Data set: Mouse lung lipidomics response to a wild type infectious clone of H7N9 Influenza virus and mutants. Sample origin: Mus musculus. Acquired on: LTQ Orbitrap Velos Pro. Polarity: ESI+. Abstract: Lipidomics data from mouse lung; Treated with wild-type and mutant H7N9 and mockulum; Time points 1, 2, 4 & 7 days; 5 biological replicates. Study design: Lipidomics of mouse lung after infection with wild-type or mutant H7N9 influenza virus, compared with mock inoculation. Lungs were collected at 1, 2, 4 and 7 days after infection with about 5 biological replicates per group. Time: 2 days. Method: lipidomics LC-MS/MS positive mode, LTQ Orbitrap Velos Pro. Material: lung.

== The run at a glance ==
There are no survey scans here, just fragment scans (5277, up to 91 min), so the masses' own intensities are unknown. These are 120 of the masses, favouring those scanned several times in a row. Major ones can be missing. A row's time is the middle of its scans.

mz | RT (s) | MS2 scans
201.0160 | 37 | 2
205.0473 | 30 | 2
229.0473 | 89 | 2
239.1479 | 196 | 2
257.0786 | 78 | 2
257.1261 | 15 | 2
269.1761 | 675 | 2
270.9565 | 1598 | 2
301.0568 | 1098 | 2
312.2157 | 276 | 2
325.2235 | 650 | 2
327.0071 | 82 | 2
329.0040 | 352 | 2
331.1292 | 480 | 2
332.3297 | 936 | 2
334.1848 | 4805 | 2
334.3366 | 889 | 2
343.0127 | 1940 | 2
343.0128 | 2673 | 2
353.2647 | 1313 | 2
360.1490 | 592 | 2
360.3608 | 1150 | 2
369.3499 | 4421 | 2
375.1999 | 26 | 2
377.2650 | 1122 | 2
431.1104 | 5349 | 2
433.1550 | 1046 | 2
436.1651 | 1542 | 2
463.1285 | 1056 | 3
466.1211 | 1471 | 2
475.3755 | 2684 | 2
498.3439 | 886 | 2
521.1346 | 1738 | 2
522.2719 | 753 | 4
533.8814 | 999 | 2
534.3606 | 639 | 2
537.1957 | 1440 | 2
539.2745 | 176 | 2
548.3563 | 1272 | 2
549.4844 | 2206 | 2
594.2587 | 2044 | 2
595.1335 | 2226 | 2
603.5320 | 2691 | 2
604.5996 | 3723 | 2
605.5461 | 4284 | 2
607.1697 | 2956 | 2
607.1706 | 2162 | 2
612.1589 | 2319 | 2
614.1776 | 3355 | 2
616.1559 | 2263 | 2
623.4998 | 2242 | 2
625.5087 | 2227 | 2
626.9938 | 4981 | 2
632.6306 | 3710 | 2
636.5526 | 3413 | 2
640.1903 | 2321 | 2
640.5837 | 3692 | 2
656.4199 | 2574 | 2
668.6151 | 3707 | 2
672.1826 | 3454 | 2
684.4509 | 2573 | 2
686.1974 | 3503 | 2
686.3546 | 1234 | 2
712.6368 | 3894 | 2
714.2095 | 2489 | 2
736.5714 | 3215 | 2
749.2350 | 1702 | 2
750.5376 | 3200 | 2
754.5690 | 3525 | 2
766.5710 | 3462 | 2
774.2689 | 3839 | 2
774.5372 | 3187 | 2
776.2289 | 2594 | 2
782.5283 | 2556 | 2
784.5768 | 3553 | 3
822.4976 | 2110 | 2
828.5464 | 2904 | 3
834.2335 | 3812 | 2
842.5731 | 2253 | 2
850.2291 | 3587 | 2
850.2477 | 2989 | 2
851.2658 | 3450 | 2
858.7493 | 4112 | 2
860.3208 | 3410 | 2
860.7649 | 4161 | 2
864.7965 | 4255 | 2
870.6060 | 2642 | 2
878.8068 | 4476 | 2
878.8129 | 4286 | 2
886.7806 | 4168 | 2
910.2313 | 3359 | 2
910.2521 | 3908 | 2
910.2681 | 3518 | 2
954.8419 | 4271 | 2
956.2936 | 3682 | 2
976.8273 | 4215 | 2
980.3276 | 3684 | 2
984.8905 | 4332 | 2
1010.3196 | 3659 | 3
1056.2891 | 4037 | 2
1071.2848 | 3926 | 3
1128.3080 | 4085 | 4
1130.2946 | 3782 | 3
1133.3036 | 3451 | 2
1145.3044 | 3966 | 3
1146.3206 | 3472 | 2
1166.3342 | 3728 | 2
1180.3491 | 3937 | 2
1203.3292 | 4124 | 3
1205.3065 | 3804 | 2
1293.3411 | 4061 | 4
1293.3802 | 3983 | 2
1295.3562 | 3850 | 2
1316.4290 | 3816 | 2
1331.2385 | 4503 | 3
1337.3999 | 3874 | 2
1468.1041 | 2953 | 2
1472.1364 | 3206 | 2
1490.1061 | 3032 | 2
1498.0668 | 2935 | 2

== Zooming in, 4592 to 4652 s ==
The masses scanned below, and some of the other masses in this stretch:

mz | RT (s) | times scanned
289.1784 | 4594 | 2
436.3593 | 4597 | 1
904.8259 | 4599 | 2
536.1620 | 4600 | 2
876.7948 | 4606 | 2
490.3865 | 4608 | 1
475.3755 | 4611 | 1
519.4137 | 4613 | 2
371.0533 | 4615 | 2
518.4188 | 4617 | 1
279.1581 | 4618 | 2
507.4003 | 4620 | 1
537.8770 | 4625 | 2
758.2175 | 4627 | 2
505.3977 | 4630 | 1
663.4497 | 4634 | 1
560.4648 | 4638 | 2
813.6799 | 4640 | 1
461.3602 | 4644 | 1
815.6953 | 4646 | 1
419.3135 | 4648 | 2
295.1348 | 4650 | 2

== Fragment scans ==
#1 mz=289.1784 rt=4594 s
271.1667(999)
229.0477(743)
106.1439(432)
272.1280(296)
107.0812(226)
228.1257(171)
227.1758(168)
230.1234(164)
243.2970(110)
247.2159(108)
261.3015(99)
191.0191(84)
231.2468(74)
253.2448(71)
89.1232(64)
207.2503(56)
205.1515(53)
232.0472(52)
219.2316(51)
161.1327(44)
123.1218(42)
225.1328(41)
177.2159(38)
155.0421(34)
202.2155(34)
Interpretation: Ion formula probably C18H25O3+. Much of the strong signal is not assigned to this ion.

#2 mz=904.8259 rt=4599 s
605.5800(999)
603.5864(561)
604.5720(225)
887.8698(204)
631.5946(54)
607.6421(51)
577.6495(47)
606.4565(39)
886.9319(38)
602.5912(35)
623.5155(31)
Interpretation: The ion is C57H110NO6+. This scan alone may not settle the call.

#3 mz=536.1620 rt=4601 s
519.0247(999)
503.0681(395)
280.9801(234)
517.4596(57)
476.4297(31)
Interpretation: Likely siloxane background ion. This scan alone may not settle the call. (p = 0.93)

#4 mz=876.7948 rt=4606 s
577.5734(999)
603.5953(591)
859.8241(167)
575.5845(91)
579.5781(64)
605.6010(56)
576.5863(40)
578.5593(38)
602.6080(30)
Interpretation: Ion formula probably C55H106NO6+.

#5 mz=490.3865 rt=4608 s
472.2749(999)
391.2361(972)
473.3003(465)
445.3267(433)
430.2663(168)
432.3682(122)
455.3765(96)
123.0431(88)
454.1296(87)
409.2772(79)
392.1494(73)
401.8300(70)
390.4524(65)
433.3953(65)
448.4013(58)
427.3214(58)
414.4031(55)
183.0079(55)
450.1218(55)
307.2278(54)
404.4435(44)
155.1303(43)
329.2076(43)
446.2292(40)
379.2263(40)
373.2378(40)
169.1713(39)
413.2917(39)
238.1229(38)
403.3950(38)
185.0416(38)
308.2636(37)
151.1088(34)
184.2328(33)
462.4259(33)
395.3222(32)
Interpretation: Ion formula probably C30H52NO4+. Much of the strong signal is not assigned to this ion.

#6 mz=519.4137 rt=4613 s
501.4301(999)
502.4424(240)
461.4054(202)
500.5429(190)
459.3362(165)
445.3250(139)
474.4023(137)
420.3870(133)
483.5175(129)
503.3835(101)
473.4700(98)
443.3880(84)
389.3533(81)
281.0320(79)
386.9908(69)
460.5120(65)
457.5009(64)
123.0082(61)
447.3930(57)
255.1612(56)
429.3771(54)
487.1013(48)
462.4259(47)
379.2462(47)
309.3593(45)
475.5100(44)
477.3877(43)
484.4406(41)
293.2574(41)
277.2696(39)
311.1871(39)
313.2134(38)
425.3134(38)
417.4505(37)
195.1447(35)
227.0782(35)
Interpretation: Ion formula probably C31H55N2O4+. This scan alone may not settle the call. Much of the strong signal is not assigned to this ion.

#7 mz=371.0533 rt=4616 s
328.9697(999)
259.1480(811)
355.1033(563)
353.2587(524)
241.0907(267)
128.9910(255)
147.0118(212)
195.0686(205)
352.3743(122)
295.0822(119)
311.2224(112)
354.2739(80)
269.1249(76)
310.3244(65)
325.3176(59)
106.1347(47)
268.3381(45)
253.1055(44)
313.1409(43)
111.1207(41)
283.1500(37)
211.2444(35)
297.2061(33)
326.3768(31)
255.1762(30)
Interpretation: Likely metal adduct ion. This scan alone may not settle the call. (p = 0.75)

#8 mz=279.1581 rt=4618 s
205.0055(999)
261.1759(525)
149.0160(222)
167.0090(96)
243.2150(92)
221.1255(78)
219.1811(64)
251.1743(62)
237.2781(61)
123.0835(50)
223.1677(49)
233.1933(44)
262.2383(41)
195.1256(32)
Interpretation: The ion is C16H23O4+. This scan alone may not settle the call. Much of the strong signal is not assigned to this ion.

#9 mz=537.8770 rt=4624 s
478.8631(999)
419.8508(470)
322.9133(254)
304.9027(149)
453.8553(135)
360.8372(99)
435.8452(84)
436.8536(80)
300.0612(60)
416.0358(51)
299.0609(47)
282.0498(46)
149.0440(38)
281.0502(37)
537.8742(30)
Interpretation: Likely inorganic or metal-containing ion. (p = 0.80)

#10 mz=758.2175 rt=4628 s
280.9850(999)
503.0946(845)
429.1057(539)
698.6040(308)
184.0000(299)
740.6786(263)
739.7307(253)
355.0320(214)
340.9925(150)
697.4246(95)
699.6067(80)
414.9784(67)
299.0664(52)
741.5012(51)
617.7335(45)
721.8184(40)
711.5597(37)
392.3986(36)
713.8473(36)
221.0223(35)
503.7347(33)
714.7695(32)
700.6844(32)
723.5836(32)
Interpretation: Likely siloxane background ion. This scan alone may not settle the call. (p = 0.93)

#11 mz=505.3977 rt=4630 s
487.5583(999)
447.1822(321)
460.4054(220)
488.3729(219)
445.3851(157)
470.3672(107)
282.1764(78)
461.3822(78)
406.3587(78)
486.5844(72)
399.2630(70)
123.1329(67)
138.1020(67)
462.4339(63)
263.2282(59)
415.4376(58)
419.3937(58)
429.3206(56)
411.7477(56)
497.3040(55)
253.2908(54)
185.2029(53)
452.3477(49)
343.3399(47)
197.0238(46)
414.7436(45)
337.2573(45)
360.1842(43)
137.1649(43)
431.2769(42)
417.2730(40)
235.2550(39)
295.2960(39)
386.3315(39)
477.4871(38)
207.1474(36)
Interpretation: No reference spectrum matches. No confident formula. Neutral losses: NH3 to 488.3729. Small ions: 138.1020 C7H12N3+.

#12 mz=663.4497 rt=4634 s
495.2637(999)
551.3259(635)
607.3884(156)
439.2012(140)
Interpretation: Likely Tris(2,4-di-tert-butylphenyl)phosphate, CC(C)(C)c1ccc(OP(=O)(Oc2ccc(C(C)(C)C)cc2C(C)(C)C)Oc2ccc(C(C)(C)C)cc2C(C)(C)C)c(C(C)(C)C)c1 (C42H63O4P, [M+H]+). (p = 0.80). Likely class: Organic phosphoric acids and derivatives.
Possible structures for C42H63O4P [M+H]+ (probability):
  Tris(2,4-di-tert-butylphenyl)phosphate, CC(C)(C)c1ccc(OP(=O)(Oc2ccc(C(C)(C)C)cc2C(C)(C)C)Oc2ccc(C(C)(C)C)cc2C(C)(C)C)c(C(C)(C)C)c1: 80%
  tris(3,5-ditert-butylphenyl) phosphate, CC(C)(C)c1cc(OP(=O)(Oc2cc(C(C)(C)C)cc(C(C)(C)C)c2)Oc2cc(C(C)(C)C)cc(C(C)(C)C)c2)cc(C(C)(C)C)c1: 4%
  other: 16%
Peak assignments:
  607.3884 C38H56O4P+ (C4H8 lost)
  551.3259 C34H48O4P+
  495.2637 C30H40O4P+
  439.2012 C26H32O4P+

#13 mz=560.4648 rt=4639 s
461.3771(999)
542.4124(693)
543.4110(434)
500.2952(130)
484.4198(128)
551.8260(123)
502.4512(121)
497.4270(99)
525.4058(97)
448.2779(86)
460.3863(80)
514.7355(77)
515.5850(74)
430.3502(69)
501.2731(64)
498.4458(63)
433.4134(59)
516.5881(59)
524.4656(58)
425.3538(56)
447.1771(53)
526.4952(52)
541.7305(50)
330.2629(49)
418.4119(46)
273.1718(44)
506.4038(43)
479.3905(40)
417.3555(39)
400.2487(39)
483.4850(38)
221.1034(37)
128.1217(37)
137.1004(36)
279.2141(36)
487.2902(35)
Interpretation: Ion formula probably C35H62NO4+. This scan alone may not settle the call.

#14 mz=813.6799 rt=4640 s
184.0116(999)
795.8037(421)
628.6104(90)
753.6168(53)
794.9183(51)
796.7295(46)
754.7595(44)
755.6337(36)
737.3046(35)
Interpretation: Ion formula probably C47H94N2O6P+. (p = 0.54).
Peak assignments:
  753.6168 C45H86O6P+ (C2H8N2 lost)

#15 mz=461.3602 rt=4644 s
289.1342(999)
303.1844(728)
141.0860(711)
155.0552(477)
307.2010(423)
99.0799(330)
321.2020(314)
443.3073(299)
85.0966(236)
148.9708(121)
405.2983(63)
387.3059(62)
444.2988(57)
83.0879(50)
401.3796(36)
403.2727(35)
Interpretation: Ion formula probably C29H49O4+. This scan alone may not settle the call. Much of the strong signal is not assigned to this ion.

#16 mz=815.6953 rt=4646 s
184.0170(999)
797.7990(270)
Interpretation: Ion formula probably C47H96N2O6P+.

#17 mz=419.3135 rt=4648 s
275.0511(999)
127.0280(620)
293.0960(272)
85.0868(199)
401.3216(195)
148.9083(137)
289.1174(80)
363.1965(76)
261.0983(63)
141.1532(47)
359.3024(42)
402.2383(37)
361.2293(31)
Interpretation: The ion is C26H43O4+. This scan alone may not settle the call. Much of the strong signal is not assigned to this ion.

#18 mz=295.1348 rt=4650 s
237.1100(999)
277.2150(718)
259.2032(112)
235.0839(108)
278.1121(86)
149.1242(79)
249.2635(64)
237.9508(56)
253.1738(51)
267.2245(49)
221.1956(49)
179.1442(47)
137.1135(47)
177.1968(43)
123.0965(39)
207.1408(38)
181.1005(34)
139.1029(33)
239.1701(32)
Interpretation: Likely siloxane background ion. This scan alone may not settle the call. (p = 0.93)

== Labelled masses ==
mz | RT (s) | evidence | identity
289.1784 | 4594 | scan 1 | tentatively C18H25O3+ (the spectrum may be mixed)
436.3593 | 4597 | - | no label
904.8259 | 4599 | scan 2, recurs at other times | probably C57H110NO6+ (perhaps background, or a peak's tail)
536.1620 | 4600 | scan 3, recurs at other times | probably a siloxane background ion (perhaps background, or a peak's tail)
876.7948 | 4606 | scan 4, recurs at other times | tentatively C55H106NO6+ (perhaps background, or a peak's tail)
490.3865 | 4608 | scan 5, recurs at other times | tentatively C30H52NO4+ (the spectrum may be mixed) (perhaps background, or a peak's tail)
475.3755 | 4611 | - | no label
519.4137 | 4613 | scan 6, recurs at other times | tentatively C31H55N2O4+ (the spectrum may be mixed) (perhaps background, or a peak's tail)
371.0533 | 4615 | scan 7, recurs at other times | probably a metal adduct ion (perhaps background, or a peak's tail)
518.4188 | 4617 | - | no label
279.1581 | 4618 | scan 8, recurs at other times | probably C16H23O4+ (the spectrum may be mixed) (perhaps background, or a peak's tail)
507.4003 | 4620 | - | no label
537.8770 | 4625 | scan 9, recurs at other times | probably an inorganic or metal-containing ion (perhaps background, or a peak's tail)
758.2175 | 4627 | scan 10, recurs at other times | probably a siloxane background ion (perhaps background, or a peak's tail)
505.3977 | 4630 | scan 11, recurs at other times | no label (perhaps background, or a peak's tail)
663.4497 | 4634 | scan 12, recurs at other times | likely Tris(2,4-di-tert-butylphenyl)phosphate, C42H63O4P [M+H]+, usually a lab contaminant (perhaps background, or a peak's tail)
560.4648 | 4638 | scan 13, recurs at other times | tentatively C35H62NO4+ (perhaps background, or a peak's tail)
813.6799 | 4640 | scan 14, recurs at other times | tentatively C47H94N2O6P+ (perhaps background, or a peak's tail)
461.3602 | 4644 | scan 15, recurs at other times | tentatively C29H49O4+ (the spectrum may be mixed) (perhaps background, or a peak's tail)
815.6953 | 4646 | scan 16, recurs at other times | tentatively C47H96N2O6P+ (perhaps background, or a peak's tail)
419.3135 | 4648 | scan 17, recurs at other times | probably C26H43O4+ (the spectrum may be mixed) (perhaps background, or a peak's tail)
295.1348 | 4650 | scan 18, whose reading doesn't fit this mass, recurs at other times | no label (perhaps background, or a peak's tail)